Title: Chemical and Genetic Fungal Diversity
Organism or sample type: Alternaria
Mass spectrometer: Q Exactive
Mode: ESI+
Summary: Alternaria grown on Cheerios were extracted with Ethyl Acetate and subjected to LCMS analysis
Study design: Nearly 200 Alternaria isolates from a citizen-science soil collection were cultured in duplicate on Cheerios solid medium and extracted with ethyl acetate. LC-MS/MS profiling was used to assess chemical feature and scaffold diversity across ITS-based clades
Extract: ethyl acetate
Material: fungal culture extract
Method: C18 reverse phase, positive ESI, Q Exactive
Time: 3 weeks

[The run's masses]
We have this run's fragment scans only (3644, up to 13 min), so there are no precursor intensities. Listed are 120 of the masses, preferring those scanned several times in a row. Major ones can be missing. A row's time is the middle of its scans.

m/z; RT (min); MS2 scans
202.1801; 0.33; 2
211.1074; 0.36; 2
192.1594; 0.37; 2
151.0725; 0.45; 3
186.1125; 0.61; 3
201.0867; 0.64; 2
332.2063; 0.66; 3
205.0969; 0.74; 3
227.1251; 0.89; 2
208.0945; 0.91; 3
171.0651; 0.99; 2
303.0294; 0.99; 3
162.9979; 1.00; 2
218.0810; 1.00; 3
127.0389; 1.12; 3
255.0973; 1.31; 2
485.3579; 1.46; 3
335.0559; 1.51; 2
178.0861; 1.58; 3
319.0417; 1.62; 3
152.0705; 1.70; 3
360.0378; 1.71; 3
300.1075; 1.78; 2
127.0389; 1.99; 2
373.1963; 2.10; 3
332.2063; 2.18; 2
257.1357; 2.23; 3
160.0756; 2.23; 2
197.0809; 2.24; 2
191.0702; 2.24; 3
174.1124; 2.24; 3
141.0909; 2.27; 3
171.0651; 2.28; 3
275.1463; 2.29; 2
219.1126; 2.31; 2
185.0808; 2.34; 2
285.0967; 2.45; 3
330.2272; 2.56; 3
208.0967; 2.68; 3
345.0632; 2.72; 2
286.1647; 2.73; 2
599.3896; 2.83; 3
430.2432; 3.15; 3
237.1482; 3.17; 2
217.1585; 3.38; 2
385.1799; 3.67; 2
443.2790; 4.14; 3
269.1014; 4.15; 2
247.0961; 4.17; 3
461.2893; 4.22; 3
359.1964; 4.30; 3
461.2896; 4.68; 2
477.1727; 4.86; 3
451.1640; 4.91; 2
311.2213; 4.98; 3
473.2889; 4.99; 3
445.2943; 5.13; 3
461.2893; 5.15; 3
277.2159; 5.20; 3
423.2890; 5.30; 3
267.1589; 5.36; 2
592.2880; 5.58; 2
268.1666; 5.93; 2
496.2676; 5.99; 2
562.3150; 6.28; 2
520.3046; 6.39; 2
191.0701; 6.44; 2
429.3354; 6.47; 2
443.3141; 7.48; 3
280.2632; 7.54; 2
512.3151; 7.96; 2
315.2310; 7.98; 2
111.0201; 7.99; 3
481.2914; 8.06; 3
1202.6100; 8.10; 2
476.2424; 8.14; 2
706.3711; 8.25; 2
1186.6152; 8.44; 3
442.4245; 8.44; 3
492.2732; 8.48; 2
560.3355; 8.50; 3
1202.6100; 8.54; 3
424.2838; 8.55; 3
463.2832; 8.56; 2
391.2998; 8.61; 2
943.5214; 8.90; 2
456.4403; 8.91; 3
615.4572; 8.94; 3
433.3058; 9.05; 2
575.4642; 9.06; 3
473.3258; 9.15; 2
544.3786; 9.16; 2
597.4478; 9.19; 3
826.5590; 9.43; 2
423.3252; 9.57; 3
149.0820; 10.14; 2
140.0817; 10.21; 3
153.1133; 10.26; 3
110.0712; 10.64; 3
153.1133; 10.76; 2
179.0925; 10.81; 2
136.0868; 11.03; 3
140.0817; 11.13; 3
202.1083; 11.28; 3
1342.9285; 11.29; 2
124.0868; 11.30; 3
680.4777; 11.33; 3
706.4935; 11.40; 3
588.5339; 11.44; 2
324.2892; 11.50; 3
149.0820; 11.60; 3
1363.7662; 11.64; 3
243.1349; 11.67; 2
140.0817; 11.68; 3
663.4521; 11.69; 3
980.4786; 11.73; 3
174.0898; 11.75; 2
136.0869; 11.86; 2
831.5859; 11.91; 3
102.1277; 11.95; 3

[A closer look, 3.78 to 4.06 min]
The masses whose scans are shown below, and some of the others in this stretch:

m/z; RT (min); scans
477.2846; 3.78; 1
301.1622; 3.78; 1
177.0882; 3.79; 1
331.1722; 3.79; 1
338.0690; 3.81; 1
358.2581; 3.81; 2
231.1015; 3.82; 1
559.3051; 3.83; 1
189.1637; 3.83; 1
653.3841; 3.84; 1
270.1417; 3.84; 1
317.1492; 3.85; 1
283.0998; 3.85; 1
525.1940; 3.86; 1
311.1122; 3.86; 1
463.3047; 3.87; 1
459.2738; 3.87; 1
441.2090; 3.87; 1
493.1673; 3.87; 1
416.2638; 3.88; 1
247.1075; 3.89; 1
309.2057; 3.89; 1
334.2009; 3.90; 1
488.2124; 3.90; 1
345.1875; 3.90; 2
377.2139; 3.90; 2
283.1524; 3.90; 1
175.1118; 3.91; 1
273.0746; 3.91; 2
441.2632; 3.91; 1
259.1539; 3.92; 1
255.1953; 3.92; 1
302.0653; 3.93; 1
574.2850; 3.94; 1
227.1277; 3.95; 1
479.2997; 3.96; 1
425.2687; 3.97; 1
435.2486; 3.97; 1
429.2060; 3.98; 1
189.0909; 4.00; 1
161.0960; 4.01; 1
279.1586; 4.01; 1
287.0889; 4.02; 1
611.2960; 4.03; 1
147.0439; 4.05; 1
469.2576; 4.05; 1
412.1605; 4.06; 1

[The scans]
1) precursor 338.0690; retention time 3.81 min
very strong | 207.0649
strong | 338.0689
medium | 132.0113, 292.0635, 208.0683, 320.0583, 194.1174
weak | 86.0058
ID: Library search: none. Tentative formulas, best first: C15H16NO6S+, score 0.65. If right, neutral C15H15NO6S, [M+H]+. If C15H16NO6S+: assigned product ions: 320.0583 C15H14NO5S+, 292.0635 C14H14NO4S+, 207.0649 C11H11O4+, 132.0113 C4H6NO2S+.

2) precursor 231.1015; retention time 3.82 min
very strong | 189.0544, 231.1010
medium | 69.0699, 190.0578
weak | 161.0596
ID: Composition C14H15O3+; not identified further.
Peak formulas, by exact mass:
231.1010: C14H15O3+ precursor
189.0544: C11H9O3+ loss of C3H6
69.0699: C5H9+ loss of C9H6O3

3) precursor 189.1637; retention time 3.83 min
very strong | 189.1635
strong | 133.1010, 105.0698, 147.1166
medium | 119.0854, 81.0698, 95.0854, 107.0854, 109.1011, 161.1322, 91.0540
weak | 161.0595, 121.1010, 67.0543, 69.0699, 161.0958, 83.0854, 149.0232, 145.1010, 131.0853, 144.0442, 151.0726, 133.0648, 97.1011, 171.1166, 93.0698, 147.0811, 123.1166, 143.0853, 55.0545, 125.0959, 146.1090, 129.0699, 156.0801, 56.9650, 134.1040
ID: Composition C14H21+; not identified further.
Peak formulas, by exact mass:
189.1635: C14H21+ precursor
161.1322: C12H17+ loss of C2H4
147.1166: C11H15+ loss of C3H6
145.1010: C11H13+ loss of C3H8
133.1010: C10H13+ loss of C4H8
131.0853: C10H11+ loss of C4H10
123.1166: C9H15+ loss of C5H6
119.0854: C9H11+ loss of C5H10
109.1011: C8H13+ loss of C6H8
107.0854: C8H11+ loss of C6H10
105.0698: C8H9+ loss of C6H12
97.1011: C7H13+ loss of C7H8
95.0854: C7H11+ loss of C7H10
93.0698: C7H9+ loss of C7H12
91.0540: C7H7+ loss of C7H14
83.0854: C6H11+ loss of C8H10
81.0698: C6H9+ loss of C8H12
69.0699: C5H9+ loss of C9H12
67.0543: C5H7+ loss of C9H14
55.0545: C4H7+ loss of C10H14

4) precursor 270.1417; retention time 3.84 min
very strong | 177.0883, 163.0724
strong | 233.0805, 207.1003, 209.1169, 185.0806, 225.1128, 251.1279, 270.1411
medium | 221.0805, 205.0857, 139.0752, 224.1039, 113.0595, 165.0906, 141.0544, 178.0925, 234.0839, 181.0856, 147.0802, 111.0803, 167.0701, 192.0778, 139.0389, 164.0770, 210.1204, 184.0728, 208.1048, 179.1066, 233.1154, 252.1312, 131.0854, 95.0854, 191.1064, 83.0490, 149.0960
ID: Tentative composition C14H21O5+. What was isolated is the M+1 isotope of that ion.

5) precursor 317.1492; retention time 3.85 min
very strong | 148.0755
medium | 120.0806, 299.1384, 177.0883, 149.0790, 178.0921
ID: Tentative composition C17H21N2O4+.
Peak formulas, by exact mass:
299.1384: C17H19N2O3+ loss of H2O
148.0755: C9H10NO+ loss of C8H11NO3
120.0806: C8H10N+ loss of C9H11NO4

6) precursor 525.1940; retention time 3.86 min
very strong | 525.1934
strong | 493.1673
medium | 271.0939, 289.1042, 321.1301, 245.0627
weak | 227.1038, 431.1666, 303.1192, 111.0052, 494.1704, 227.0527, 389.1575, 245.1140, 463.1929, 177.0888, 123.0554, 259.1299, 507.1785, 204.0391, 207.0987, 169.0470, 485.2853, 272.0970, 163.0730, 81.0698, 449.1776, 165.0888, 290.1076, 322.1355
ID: Tentative composition C23H34NaO12+.
Peak formulas, by exact mass:
525.1934: C23H34NaO12+ precursor
493.1673: C22H30NaO11+ loss of CH4O
463.1929: C22H32NaO9+ loss of CH2O3
449.1776: C21H30NaO9+ loss of C2H4O3
431.1666: C21H28NaO8+ loss of C2H6O4
389.1575: C19H26NaO7+ loss of C4H8O5
321.1301: C15H22NaO6+
303.1192: C15H20NaO5+
289.1042: C14H18NaO5+
271.0939: C14H16NaO4+
259.1299: C14H20NaO3+
245.1140: C13H18NaO3+
245.0627: C8H14NaO7+
227.1038: C13H16NaO2+
227.0527: C8H12NaO6+
207.0987: C10H16NaO3+
177.0888: C9H14NaO2+
169.0470: C6H10NaO4+
163.0730: C8H12NaO2+
111.0052: C3H4NaO3+
81.0698: C6H9+

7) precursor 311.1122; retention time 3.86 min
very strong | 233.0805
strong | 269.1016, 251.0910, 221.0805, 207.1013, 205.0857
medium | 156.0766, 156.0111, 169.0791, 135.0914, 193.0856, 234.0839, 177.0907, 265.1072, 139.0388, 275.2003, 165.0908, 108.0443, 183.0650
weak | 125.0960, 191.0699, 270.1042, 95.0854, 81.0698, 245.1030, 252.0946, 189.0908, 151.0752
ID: C15H19O7+; most likely C15H18O7 as [M+H]+. No structure assigned.
Peak formulas, by exact mass:
269.1016: C13H17O6+ loss of C2H2O
265.1072: C14H17O5+ loss of CH2O2
251.0910: C13H15O5+ loss of C2H4O2
233.0805: C13H13O4+ loss of C2H6O3
221.0805: C12H13O4+ loss of C3H6O3
207.1013: C12H15O3+ loss of C3H4O4
205.0857: C12H13O3+ loss of C3H6O4
193.0856: C11H13O3+ loss of C4H6O4
183.0650: C9H11O4+ loss of C6H8O3
177.0907: C11H13O2+ loss of C4H6O5
165.0908: C10H13O2+ loss of C5H6O5
139.0388: C7H7O3+ loss of C8H12O4

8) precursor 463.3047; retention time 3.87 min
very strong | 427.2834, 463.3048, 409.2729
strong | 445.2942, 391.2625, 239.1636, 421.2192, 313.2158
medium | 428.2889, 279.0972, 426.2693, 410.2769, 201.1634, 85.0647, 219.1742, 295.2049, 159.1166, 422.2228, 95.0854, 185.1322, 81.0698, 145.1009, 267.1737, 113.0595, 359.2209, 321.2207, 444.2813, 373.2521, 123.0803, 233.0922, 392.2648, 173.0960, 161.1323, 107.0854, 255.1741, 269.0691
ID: Composition C27H43O6+; not identified further.
Peak formulas, by exact mass:
463.3048: C27H43O6+ precursor
445.2942: C27H41O5+ loss of H2O
427.2834: C27H39O4+ loss of 2 H2O
409.2729: C27H37O3+ loss of 3 H2O
391.2625: C27H35O2+
373.2521: C27H33O+
359.2209: C22H31O4+ loss of C5H12O2
313.2158: C21H29O2+ loss of C6H14O4
255.1741: C18H23O+
239.1636: C14H23O3+
219.1742: C15H23O+
201.1634: C15H21+
185.1322: C14H17+
173.0960: C12H13O+
161.1323: C12H17+
159.1166: C12H15+
145.1009: C11H13+
123.0803: C8H11O+
113.0595: C6H9O2+
107.0854: C8H11+
95.0854: C7H11+
85.0647: C5H9O+
81.0698: C6H9+

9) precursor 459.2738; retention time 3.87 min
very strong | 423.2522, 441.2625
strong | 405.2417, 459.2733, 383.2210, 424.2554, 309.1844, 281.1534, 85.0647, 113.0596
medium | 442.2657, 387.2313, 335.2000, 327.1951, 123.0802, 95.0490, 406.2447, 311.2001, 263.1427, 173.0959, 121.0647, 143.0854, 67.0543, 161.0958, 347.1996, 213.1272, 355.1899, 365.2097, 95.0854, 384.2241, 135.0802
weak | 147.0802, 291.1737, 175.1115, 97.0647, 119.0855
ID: Composition C27H39O6+; not identified further.
Peak formulas, by exact mass:
459.2733: C27H39O6+ precursor
441.2625: C27H37O5+ loss of H2O
423.2522: C27H35O4+ loss of 2 H2O
405.2417: C27H33O3+ loss of 3 H2O
387.2313: C27H31O2+
383.2210: C24H31O4+ loss of C3H8O2
365.2097: C24H29O3+
355.1899: C22H27O4+ loss of C5H12O2
347.1996: C24H27O2+
327.1951: C21H27O3+ loss of C6H12O3
311.2001: C21H27O2+ loss of C6H12O4
309.1844: C21H25O2+ loss of C6H14O4
281.1534: C19H21O2+ loss of C8H18O4
213.1272: C15H17O+
173.0959: C12H13O+
161.0958: C11H13O+
143.0854: C11H11+
135.0802: C9H11O+
123.0802: C8H11O+
121.0647: C8H9O+
113.0596: C6H9O2+
95.0854: C7H11+
95.0490: C6H7O+
85.0647: C5H9O+
67.0543: C5H7+

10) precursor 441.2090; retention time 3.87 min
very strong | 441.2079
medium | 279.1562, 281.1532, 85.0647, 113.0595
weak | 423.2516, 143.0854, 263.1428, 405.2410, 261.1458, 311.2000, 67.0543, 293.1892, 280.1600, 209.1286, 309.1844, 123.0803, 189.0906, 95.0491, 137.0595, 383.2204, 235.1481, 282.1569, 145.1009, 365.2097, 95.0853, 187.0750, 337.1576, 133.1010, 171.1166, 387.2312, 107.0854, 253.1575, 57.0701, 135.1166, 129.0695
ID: C20H34NaO9+; most likely C20H34O9 as [M+Na]+. No structure assigned.
Peak formulas, by exact mass:
441.2079: C20H34NaO9+ precursor
281.1532: C19H21O2+
279.1562: C14H24NaO4+ loss of C6H10O5
261.1458: C14H22NaO3+ loss of C6H12O6
253.1575: C18H21O+
235.1481: C18H19+
189.0906: C12H13O2+
187.0750: C12H11O2+
171.1166: C13H15+
145.1009: C11H13+
143.0854: C11H11+
137.0595: C8H9O2+
135.1166: C10H15+
133.1010: C10H13+
129.0695: C10H9+
123.0803: C8H11O+
113.0595: C6H9O2+
107.0854: C8H11+
95.0853: C7H11+
95.0491: C6H7O+
85.0647: C5H9O+
67.0543: C5H7+
57.0701: C4H9+

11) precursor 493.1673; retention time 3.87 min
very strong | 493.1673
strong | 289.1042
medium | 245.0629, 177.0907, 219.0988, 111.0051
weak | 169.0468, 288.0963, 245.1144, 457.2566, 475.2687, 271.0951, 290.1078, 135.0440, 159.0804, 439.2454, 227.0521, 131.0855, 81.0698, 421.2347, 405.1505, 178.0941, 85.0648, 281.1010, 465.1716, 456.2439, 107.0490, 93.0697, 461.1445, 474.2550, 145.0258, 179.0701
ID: C22H30NaO11+; most likely C22H30O11 as [M+Na]+. No structure assigned.
Peak formulas, by exact mass:
493.1673: C22H30NaO11+ precursor
465.1716: C21H30NaO10+ loss of CO
405.1505: C19H26NaO8+ loss of C3H4O3
289.1042: C14H18NaO5+
288.0963: C14H17NaO5+•
281.1010: C14H17O6+
245.1144: C13H18NaO3+
245.0629: C8H14NaO7+
227.0521: C8H12NaO6+
219.0988: C11H16NaO3+
177.0907: C11H13O2+
169.0468: C6H10NaO4+
159.0804: C11H11O+
135.0440: C8H7O2+
131.0855: C10H11+
111.0051: C3H4NaO3+
85.0648: C5H9O+
81.0698: C6H9+

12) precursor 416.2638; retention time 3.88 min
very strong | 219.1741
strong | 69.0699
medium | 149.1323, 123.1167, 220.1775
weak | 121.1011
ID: C21H38NO7+; most likely C21H34O7 as [M+NH4]+. No structure assigned.
Peak formulas, by exact mass:
219.1741: C15H23O+ loss of C6H15NO6
149.1323: C11H17+
123.1167: C9H15+
69.0699: C5H9+

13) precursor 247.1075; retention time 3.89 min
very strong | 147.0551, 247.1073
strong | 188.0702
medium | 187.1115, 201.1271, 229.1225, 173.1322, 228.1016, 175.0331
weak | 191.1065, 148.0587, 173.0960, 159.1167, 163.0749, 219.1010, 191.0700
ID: C13H15N2O3+; most likely C13H14N2O3 as [M+H]+. No structure assigned.
Peak formulas, by exact mass:
247.1073: C13H15N2O3+ precursor
188.0702: C11H10NO2+ loss of C2H5NO
147.0551: C8H7N2O+ loss of C5H8O2

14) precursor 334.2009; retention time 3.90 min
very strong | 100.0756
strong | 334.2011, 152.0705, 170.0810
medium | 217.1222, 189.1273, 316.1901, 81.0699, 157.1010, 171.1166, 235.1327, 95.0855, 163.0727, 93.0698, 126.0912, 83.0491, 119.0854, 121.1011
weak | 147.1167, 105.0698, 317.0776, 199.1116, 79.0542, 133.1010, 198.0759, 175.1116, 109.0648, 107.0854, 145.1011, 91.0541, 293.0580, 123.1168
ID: Composition C19H28NO4+; not identified further.
Peak formulas, by exact mass:
334.2011: C19H28NO4+ precursor
316.1901: C19H26NO3+ loss of H2O
235.1327: C14H19O3+ loss of C5H9NO
217.1222: C14H17O2+ loss of C5H11NO2
189.1273: C13H17O+ loss of C6H11NO3
171.1166: C13H15+ loss of C6H13NO4
170.0810: C8H12NO3+ loss of C11H16O
157.1010: C12H13+ loss of C7H15NO4
152.0705: C8H10NO2+ loss of C11H18O2
126.0912: C7H12NO+
119.0854: C9H11+
100.0756: C5H10NO+
95.0855: C7H11+
93.0698: C7H9+
83.0491: C5H7O+
81.0699: C6H9+

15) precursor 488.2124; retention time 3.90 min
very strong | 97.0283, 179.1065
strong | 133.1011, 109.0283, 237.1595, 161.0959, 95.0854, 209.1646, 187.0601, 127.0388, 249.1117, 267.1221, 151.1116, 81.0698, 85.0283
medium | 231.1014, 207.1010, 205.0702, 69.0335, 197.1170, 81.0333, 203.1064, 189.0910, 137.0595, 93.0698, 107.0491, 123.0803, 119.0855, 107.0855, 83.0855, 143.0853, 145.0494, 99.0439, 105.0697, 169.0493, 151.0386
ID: Appears at about the same time as scan 11, and the two masses fit one molecule, C22H30O11, as [M+Na]+ there and [M+NH4]+ here. From this scan alone: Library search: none. No formula scored well. By mass alone: 169.0493 C8H9O4+, 151.1116 C10H15O+, 145.0494 C6H9O4+, 143.0853 C11H11+, 133.1011 C10H13+, 127.0388 C6H7O3+, 123.0803 C8H11O+, 119.0855 C9H11+, 109.0283 C6H5O2+, 107.0855 C8H11+, 107.0491 C7H7O+, 105.0697 C8H9+, 99.0439 C5H7O2+, 97.0283 C5H5O2+, 95.0854 C7H11+, 93.0698 C7H9+, 85.0283 C4H5O2+, 83.0855 C6H11+, 81.0698 C6H9+, 81.0333 C5H5O+, 69.0335 C4H5O+.

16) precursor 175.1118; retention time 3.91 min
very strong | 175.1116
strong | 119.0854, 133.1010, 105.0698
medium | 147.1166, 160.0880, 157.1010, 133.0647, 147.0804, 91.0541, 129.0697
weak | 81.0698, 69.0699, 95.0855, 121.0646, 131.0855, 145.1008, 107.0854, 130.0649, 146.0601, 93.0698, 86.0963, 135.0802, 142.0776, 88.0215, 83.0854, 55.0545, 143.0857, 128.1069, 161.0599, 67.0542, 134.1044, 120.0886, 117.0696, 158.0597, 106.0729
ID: Composition C12H15O+; not identified further.
Peak formulas, by exact mass:
175.1116: C12H15O+ precursor
160.0880: C11H12O+•
157.1010: C12H13+ loss of H2O
147.1166: C11H15+ loss of CO
147.0804: C10H11O+ loss of C2H4
145.1008: C11H13+ loss of CH2O
143.0857: C11H11+ loss of CH4O
135.0802: C9H11O+ loss of C3H4
133.1010: C10H13+ loss of C2H2O
133.0647: C9H9O+ loss of C3H6
131.0855: C10H11+ loss of C2H4O
129.0697: C10H9+ loss of C2H6O
121.0646: C8H9O+ loss of C4H6
119.0854: C9H11+ loss of C3H4O
117.0696: C9H9+ loss of C3H6O
107.0854: C8H11+ loss of C4H4O
105.0698: C8H9+ loss of C4H6O
95.0855: C7H11+ loss of C5H4O
93.0698: C7H9+ loss of C5H6O
91.0541: C7H7+ loss of C5H8O
83.0854: C6H11+ loss of C6H4O
81.0698: C6H9+ loss of C6H6O
69.0699: C5H9+ loss of C7H6O
67.0542: C5H7+ loss of C7H8O
55.0545: C4H7+ loss of C8H8O

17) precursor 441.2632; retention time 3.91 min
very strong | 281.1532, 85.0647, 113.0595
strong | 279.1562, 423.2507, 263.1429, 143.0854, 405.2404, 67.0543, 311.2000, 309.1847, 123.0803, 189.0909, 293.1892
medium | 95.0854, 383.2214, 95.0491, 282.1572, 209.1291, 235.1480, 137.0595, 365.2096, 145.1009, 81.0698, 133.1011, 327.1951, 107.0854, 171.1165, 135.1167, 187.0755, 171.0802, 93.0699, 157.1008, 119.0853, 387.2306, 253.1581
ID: Composition C27H37O5+; not identified further.
Peak formulas, by exact mass:
387.2306: C27H31O2+ loss of 3 H2O
383.2214: C24H31O4+ loss of C3H6O
365.2096: C24H29O3+ loss of C3H8O2
327.1951: C21H27O3+ loss of C6H10O2
311.2000: C21H27O2+ loss of C6H10O3
309.1847: C21H25O2+ loss of C6H12O3
293.1892: C21H25O+ loss of C6H12O4
281.1532: C19H21O2+ loss of C8H16O3
263.1429: C19H19O+ loss of C8H18O4
253.1581: C18H21O+ loss of C9H16O4
235.1480: C18H19+
189.0909: C12H13O2+
187.0755: C12H11O2+
171.1165: C13H15+
171.0802: C12H11O+
157.1008: C12H13+
145.1009: C11H13+
143.0854: C11H11+
137.0595: C8H9O2+
135.1167: C10H15+
133.1011: C10H13+
123.0803: C8H11O+
119.0853: C9H11+
113.0595: C6H9O2+
107.0854: C8H11+
95.0854: C7H11+
95.0491: C6H7O+
93.0699: C7H9+
85.0647: C5H9O+
81.0698: C6H9+
67.0543: C5H7+

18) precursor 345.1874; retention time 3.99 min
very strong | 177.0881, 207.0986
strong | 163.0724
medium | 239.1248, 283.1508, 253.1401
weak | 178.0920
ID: Tentative composition C13H25N6O5+. Another ion of the same compound would help confirm this.
Peak formulas, by exact mass:
283.1508: C11H19N6O3+ loss of C2H6O2
253.1401: C10H17N6O2+ loss of C3H8O3
239.1248: C9H15N6O2+ loss of C4H10O3
177.0881: C7H9N6+
163.0724: C6H7N6+

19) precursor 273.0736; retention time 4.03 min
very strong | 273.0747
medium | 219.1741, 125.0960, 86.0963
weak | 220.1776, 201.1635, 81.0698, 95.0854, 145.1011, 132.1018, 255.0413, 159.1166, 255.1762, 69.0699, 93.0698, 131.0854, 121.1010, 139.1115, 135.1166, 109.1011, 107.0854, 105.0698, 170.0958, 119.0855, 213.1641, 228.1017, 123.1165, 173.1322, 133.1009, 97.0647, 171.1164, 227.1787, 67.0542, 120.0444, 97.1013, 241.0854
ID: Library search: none. No formula scored well. By mass alone: 145.1011 C11H13+, 133.1009 C10H13+, 132.1018 C6H14NO2+, 131.0854 C10H11+, 119.0855 C9H11+, 107.0854 C8H11+, 105.0698 C8H9+, 97.0647 C6H9O+, 95.0854 C7H11+, 93.0698 C7H9+, 86.0963 C5H12N+, 81.0698 C6H9+, 69.0699 C5H9+, 67.0542 C5H7+.

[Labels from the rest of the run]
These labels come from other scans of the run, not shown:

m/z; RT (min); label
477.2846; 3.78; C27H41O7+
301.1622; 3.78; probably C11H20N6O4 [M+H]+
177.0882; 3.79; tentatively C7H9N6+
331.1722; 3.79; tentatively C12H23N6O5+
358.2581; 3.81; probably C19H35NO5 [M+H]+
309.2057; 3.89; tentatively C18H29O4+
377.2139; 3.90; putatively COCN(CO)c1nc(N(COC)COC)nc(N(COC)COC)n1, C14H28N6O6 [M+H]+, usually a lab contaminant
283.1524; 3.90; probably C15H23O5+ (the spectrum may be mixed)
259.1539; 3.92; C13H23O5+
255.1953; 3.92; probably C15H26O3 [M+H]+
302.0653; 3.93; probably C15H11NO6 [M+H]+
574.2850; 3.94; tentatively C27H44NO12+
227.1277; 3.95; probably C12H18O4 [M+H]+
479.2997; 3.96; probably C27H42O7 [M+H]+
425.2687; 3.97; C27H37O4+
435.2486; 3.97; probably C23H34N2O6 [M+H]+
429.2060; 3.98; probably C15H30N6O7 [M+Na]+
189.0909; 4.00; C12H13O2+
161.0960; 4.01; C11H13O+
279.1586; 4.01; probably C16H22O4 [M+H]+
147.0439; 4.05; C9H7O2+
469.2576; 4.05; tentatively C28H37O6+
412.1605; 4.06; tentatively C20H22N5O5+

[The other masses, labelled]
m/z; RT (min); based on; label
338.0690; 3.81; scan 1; unknown
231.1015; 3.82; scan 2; C14H15O3+
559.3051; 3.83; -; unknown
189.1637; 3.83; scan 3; C14H21+
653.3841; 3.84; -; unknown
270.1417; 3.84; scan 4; perhaps an isotope peak of C14H21O5+
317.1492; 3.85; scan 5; tentatively C17H21N2O4+
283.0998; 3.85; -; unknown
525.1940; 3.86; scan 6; tentatively C23H34NaO12+
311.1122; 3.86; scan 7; probably C15H18O7 [M+H]+
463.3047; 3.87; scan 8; C27H43O6+
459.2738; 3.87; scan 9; C27H39O6+
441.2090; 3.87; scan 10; probably C20H34O9 [M+Na]+
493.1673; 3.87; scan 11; probably C22H30O11 [M+Na]+
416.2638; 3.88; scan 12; probably C21H34O7 [M+NH4]+
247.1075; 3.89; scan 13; probably C13H14N2O3 [M+H]+
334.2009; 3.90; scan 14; C19H28NO4+
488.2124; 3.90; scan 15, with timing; probably [M+NH4]+ of the molecule that gives 493.1673 (C22H30O11)
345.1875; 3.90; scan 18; tentatively C13H25N6O5+
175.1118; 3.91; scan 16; C12H15O+
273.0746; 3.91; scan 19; unknown
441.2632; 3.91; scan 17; C27H37O5+
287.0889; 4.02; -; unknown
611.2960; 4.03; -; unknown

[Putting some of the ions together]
- At 3.87 min, 2 masses probably come from one molecule, C22H30O11: 493.1673 [M+Na]+ and 488.2124 [M+NH4]+.